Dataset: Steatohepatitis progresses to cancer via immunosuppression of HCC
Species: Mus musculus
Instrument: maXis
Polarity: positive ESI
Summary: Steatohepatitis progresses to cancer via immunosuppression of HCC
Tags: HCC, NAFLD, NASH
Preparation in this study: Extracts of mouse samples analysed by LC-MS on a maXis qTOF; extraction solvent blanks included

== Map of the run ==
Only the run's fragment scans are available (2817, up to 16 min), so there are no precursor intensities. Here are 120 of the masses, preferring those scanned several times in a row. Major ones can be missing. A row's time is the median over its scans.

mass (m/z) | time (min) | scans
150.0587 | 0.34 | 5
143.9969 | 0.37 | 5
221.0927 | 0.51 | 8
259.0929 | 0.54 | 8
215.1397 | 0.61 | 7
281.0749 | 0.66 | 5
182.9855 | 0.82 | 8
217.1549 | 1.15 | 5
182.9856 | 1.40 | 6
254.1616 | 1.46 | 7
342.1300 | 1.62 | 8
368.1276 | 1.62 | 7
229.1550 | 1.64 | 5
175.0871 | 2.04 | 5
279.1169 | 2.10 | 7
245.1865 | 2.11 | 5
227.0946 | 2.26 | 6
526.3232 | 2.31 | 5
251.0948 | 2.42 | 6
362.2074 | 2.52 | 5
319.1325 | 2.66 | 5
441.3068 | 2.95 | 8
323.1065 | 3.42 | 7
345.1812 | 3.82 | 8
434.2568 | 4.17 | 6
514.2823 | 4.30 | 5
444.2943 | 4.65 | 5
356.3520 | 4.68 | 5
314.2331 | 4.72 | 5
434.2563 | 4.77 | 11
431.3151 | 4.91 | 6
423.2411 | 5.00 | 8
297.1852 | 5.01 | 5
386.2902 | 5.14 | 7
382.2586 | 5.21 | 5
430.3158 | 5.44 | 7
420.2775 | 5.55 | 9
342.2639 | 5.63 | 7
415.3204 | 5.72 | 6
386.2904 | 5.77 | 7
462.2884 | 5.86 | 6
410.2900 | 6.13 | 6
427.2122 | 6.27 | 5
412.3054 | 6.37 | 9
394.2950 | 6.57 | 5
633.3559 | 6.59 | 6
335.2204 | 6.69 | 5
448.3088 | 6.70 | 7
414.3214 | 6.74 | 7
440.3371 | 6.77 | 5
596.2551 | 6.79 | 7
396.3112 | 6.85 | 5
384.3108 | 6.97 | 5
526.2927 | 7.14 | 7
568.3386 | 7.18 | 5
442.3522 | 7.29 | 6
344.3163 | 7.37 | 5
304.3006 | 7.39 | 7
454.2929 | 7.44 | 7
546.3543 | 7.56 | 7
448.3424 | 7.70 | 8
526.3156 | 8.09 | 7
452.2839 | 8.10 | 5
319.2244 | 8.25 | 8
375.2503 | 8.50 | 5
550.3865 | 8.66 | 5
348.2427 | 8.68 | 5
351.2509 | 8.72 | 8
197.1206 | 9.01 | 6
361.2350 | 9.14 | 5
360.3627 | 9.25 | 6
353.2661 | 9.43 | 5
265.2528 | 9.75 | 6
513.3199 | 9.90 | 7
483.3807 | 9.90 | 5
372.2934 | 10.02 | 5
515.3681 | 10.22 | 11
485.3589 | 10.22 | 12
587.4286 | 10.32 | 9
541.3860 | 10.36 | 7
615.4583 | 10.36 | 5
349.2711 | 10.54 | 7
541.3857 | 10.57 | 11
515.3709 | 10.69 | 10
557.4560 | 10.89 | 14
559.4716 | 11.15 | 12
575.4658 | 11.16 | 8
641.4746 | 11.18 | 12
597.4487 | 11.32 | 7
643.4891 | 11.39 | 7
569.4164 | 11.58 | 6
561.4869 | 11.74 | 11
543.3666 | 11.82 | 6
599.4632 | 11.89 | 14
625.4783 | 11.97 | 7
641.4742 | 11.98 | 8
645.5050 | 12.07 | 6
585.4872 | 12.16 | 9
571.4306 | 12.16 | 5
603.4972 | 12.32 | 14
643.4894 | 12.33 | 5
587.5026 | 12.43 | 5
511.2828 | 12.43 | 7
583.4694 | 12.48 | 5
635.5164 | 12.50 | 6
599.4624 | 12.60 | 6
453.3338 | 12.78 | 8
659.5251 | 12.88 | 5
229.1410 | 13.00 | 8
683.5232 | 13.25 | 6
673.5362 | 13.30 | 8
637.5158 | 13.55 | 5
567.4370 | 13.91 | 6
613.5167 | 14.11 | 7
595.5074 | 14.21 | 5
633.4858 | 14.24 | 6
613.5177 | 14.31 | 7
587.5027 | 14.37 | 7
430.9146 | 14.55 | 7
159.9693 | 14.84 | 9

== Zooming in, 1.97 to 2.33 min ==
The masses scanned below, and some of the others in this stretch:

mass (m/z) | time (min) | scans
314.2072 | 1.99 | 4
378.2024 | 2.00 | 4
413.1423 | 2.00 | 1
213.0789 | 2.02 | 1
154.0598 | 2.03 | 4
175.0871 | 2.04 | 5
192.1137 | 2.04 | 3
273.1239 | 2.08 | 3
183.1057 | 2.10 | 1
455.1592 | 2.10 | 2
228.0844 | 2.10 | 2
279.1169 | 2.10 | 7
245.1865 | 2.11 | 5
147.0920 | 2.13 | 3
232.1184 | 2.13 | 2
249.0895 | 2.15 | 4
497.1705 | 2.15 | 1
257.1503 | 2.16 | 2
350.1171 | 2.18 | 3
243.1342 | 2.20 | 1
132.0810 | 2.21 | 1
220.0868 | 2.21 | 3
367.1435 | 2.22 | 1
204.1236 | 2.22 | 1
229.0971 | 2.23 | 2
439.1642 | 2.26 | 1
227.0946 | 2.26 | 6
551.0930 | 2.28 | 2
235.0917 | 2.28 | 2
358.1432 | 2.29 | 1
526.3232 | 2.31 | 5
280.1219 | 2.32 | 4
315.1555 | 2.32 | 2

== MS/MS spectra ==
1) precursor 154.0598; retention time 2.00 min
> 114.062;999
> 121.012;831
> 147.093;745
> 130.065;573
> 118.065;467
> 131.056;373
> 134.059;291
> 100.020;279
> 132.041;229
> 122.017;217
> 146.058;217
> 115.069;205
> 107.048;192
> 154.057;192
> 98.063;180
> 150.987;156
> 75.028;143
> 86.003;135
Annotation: Unknown.

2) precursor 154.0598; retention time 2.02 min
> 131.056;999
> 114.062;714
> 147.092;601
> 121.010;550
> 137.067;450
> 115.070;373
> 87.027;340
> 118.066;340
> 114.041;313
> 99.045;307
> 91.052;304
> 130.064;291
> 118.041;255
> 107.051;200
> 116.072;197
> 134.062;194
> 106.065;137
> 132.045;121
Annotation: Low-mass fragments fit 99.045 C5H7O2+.

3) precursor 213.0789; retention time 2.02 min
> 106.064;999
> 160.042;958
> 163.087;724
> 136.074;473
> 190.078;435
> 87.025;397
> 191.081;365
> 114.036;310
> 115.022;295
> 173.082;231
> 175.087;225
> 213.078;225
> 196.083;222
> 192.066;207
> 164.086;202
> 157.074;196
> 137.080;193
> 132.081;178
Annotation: Low-mass fragments fit 132.081 C9H10N+, 106.064 C7H8N+.

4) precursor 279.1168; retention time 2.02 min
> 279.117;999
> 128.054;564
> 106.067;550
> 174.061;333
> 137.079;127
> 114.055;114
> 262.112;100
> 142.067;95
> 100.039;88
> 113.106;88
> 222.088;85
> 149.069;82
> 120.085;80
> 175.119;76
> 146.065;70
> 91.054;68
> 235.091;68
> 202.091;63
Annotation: Low-mass fragments fit 114.055 C5H8NO2+, 100.039 C4H6NO2+, 91.054 C7H7+.

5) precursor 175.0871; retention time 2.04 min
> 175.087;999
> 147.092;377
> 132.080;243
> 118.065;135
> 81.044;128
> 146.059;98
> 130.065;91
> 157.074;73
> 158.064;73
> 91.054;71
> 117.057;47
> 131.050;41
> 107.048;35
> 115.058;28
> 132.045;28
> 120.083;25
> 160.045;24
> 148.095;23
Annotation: The ion is C10H11N2O+. (p = 0.99).
Fragment ions:
- 175.087 C10H11N2O+ precursor
- 147.092 C9H11N2+ loss of CO
- 146.059 C9H8NO+ loss of CH3N
- 132.080 C9H10N+ loss of HNCO
- 132.045 C8H6NO+ loss of C2H5N
- 131.050 C9H7O+ loss of CH4N2
- 130.065 C9H8N+ loss of CH3NO
- 118.065 C8H8N+ loss of C2H3NO
- 117.057 C8H7N+•
- 107.048 C7H7O+ loss of C3H4N2
- 91.054 C7H7+ loss of C3H4N2O
- 81.044 C4H5N2+ loss of C6H6O

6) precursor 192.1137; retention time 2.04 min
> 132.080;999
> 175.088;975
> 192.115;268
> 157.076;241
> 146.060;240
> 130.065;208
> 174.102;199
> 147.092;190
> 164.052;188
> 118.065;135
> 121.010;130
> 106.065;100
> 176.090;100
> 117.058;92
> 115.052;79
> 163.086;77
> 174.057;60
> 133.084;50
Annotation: Best ion formula, uncertain: C10H14N3O+. This scan alone may not settle the call. (p = 0.84).
Fragment ions:
- 192.115 C10H14N3O+ precursor
- 175.088 C10H11N2O+ loss of NH3
- 174.102 C10H12N3+ loss of H2O
- 163.086 C9H11N2O+ loss of CH3N
- 157.076 C10H9N2+ loss of H2O + NH3
- 147.092 C9H11N2+ loss of CH3NO
- 146.060 C9H8NO+ loss of CH6N2
- 132.080 C9H10N+ loss of CH4N2O
- 130.065 C9H8N+ loss of CH6N2O
- 118.065 C8H8N+ loss of C2H6N2O
- 106.065 C7H8N+ loss of C3H6N2O

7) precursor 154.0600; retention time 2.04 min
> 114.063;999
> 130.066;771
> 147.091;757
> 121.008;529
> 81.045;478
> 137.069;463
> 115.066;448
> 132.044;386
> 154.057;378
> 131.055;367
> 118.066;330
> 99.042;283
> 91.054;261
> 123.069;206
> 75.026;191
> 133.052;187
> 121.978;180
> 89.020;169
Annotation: Low-mass fragments fit 81.045 C4H5N2+.

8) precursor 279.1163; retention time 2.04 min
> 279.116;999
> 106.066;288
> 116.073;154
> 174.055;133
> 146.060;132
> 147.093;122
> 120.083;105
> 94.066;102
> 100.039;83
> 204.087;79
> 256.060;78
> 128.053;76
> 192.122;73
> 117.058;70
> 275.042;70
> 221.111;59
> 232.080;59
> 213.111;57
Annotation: Low-mass fragments fit 106.066 C7H8N+, 100.039 C4H6NO2+, 94.066 C6H8N+.

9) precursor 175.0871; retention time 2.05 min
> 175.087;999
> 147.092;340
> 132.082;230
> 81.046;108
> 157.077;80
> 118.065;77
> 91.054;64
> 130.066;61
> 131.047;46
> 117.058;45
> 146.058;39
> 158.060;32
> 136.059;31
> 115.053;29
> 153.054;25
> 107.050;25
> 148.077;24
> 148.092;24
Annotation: Likely formula C10H10N2O ([M+H]+, ion C10H11N2O+). This scan alone may not settle the call. (p = 0.90).
Fragment ions:
- 175.087 C10H11N2O+ precursor
- 158.060 C10H8NO+ loss of NH3
- 147.092 C9H11N2+ loss of CO
- 130.066 C9H8N+ loss of CH3NO
- 118.065 C8H8N+ loss of C2H3NO
- 107.050 C7H7O+ loss of C3H4N2
- 91.054 C7H7+ loss of C3H4N2O
- 81.046 C4H5N2+ loss of C6H6O
Candidates for C10H10N2O [M+H]+, with the chance of each:
- 1,3-dihydro-5-methyl-2h-1,4-benzodiazepen-2-one, CC1=NCC(O)=Nc2ccccc21: 0.08
- edaravone, Cc1cc(=O)n(-c2ccccc2)[nH]1: 0.03
- 5-ethenyl-3,4-dihydro-2H-2,7-naphthyridin-1-one, C=Cc1cncc2c1CCNC2=O: 0.03
- not listed: 0.86

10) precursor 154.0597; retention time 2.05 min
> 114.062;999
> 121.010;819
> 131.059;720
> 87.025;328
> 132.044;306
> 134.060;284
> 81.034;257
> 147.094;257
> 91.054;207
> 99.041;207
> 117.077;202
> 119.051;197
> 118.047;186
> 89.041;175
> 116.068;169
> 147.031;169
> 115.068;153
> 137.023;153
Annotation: Low-mass fragments fit 81.034 C5H5O+.

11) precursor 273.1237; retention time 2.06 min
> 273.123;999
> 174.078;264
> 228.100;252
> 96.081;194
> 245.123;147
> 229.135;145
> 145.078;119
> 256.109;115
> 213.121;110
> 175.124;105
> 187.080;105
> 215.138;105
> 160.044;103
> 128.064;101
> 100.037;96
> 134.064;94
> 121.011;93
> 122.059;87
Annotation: Likely formula C15H16N2O3 ([M+H]+, ion C15H17N2O3+).

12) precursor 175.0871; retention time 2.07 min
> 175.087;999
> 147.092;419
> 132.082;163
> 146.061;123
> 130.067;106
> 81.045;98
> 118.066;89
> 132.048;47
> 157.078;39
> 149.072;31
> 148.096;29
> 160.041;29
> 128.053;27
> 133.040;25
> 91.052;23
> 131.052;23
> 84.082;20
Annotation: Likely formula C10H10N2O ([M+H]+, ion C10H11N2O+). This scan alone may not settle the call. (p = 0.90).
Fragment ions:
- 175.087 C10H11N2O+ precursor
- 149.072 C8H9N2O+ loss of C2H2
- 147.092 C9H11N2+ loss of CO
- 146.061 C9H8NO+ loss of CH3N
- 133.040 C7H5N2O+ loss of C3H6
- 81.045 C4H5N2+ loss of C6H6O
Candidates for C10H10N2O [M+H]+, with the chance of each:
- 1,3-dihydro-5-methyl-2h-1,4-benzodiazepen-2-one, CC1=NCC(O)=Nc2ccccc21: 0.08
- edaravone, Cc1cc(=O)n(-c2ccccc2)[nH]1: 0.03
- 5-ethenyl-3,4-dihydro-2H-2,7-naphthyridin-1-one, C=Cc1cncc2c1CCNC2=O: 0.03
- not listed: 0.86

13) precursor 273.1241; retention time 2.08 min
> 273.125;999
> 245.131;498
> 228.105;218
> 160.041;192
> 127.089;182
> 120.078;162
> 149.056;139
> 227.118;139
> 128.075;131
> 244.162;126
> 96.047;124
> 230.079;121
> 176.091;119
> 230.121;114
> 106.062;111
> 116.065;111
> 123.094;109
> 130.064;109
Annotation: Best ion formula, uncertain: C15H17N2O3+. This scan alone may not settle the call.

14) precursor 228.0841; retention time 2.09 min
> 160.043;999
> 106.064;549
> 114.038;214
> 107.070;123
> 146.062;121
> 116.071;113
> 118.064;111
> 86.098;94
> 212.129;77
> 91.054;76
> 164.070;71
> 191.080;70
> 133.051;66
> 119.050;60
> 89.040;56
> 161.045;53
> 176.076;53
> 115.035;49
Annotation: Low-mass fragments fit 116.071 C5H10NO2+, 106.064 C7H8N+, 91.054 C7H7+.

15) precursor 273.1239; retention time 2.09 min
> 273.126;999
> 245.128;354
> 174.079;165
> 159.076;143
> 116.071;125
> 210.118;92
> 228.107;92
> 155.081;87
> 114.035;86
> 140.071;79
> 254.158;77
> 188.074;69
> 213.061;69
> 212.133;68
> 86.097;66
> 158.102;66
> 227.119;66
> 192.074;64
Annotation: Mass differences fit CO to 245.128, CH2O2 to 227.119. Ranked ion formulas (unconfirmed): C15H17N2O3+ 0.86. If right, neutral C15H16N2O3, [M+H]+. Assuming C15H17N2O3+: fragments: 245.128 C14H17N2O2+, 227.119 C14H15N2O+, 159.076 C6H11N2O3+, 155.081 C7H11N2O2+, 140.071 C7H10NO2+, 116.071 C5H10NO2+, 86.097 C5H12N+.

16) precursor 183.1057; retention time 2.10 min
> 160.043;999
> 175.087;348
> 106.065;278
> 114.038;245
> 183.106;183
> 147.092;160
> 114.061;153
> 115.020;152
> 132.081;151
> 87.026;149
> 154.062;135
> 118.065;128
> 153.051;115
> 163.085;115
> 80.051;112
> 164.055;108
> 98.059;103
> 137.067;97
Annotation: Low-mass fragments fit 118.065 C8H8N+.

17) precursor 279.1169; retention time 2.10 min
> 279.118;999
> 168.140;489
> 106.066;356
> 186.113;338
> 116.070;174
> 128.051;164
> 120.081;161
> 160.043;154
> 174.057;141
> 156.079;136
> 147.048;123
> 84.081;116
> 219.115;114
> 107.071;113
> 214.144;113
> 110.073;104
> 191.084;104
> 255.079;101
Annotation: Best ion formula, uncertain: C14H19N2O2S+. The call may need more than this one scan.

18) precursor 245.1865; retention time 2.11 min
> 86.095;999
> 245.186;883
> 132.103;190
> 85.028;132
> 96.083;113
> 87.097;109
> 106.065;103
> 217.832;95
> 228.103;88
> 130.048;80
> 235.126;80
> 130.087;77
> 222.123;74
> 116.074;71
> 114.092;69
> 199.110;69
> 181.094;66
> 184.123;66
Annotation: Likely formula C12H24N2O3 ([M+H]+, ion C12H25N2O3+).

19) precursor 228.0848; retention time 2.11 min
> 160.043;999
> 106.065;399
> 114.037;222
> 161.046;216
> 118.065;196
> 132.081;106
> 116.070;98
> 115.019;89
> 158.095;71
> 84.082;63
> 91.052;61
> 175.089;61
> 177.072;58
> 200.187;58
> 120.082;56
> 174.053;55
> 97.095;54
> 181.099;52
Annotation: Low-mass fragments fit 118.065 C8H8N+, 116.070 C5H10NO2+, 106.065 C7H8N+.

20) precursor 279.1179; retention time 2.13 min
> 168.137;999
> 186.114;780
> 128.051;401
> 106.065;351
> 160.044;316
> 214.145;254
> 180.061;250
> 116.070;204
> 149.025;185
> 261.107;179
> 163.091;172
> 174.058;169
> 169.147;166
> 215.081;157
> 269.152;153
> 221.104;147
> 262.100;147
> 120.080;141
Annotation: Mass differences fit H2O to 261.107. Low-mass fragments fit 116.070 C5H10NO2+, 106.065 C7H8N+.

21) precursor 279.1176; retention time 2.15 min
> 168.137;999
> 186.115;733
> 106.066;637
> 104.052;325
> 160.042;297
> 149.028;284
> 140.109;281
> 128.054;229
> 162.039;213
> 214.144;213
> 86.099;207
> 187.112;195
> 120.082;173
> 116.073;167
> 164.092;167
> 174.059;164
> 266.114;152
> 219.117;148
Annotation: Low-mass fragments fit 106.066 C7H8N+.

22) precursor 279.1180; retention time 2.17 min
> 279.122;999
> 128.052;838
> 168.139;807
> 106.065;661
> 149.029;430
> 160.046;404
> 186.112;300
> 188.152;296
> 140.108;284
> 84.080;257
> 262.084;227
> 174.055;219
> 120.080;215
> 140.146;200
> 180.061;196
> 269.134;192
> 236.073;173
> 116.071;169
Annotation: Low-mass fragments fit 140.108 C8H14NO+, 116.071 C5H10NO2+, 106.065 C7H8N+, 84.080 C5H10N+. Commonly read as 84.080 (lysine or pipecolate immonium), though other structures fit.

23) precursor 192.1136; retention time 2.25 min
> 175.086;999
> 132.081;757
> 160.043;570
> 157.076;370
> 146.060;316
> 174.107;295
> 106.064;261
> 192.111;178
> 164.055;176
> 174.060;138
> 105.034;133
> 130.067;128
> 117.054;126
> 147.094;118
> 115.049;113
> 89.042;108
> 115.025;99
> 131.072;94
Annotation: This mass peaks at the same time as that of scan 9, and the two masses fit one molecule, C10H10N2O, as [M+H]+ there and [M+NH4]+ here. That would make the ion C10H14N3O+.
Fragment ions:
- 192.111 C10H14N3O+ precursor
- 175.086 C10H11N2O+ loss of NH3
- 157.076 C10H9N2+ loss of H2O + NH3
- 146.060 C9H8NO+ loss of CH6N2
- 132.081 C9H10N+ loss of CH4N2O
- 105.034 C7H5O+ loss of C3H9N3
Candidates, with the chance of each:
- 4-Hydroxydebrisoquine, N=C(N)N1Cc2ccccc2C(O)C1 as [M+H]+: 0.26
- 4-(Methylnitrosamino)-1-(3-pyridyl)-1-butanol, CN(CCCC(O)c1cccnc1)N=O as [M+H-H2O]+: 0.09
- not listed: 0.65

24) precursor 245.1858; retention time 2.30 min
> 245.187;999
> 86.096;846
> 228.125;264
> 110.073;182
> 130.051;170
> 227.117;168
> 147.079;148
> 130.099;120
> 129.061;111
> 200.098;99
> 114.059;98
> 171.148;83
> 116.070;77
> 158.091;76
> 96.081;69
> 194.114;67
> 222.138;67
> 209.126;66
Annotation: Best ion formula, uncertain: C12H25N2O3+. (p = 0.61).
Fragment ions:
- 245.187 C12H25N2O3+ precursor
- 130.051 C5H8NO3+ loss of C7H17N
- 116.070 C5H10NO2+ loss of C7H15NO
- 96.081 C6H10N+ loss of C6H15NO3
- 86.096 C5H12N+ loss of C7H13NO3

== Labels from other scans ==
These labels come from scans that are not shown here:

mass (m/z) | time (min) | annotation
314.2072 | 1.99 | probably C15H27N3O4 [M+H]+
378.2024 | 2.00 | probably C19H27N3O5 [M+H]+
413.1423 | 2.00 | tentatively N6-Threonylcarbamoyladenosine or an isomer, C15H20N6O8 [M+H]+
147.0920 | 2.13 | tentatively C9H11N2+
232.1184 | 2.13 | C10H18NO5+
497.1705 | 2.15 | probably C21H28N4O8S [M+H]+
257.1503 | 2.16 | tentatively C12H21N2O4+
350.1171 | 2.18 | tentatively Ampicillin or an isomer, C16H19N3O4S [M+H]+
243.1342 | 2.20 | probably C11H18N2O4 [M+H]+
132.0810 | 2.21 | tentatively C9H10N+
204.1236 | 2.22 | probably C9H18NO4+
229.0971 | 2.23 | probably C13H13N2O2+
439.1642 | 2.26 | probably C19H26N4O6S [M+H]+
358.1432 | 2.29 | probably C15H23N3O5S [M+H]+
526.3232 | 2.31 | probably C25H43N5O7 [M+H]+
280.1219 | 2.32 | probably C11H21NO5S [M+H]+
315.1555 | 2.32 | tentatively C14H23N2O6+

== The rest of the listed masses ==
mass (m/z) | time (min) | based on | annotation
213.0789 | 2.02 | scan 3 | not assigned
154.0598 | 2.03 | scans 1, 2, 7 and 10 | not assigned
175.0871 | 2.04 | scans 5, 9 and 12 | probably C10H10N2O [M+H]+
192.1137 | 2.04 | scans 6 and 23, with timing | probably [M+NH4]+ of the molecule that gives 175.0871 (C10H10N2O)
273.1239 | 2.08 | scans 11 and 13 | probably C15H16N2O3 [M+H]+
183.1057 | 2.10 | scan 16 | not assigned
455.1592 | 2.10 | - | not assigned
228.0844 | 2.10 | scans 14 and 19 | not assigned
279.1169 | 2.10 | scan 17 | tentatively C14H19N2O2S+
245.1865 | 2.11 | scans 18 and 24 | probably C12H24N2O3 [M+H]+
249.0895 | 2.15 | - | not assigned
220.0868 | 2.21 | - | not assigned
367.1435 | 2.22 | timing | probably [M+NH4]+ of the molecule that gives 350.1171 (tentatively Ampicillin or an isomer)
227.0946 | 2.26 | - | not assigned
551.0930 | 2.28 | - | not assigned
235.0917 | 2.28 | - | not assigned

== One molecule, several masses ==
- At 2.04 min, 2 masses probably come from one molecule, C10H10N2O: 175.0871 [M+H]+ and 192.1137 [M+NH4]+.
- At 2.18 min, 2 masses probably come from one molecule, tentatively Ampicillin or an isomer (C16H19N3O4S): 350.1171 [M+H]+ and 367.1435 [M+NH4]+.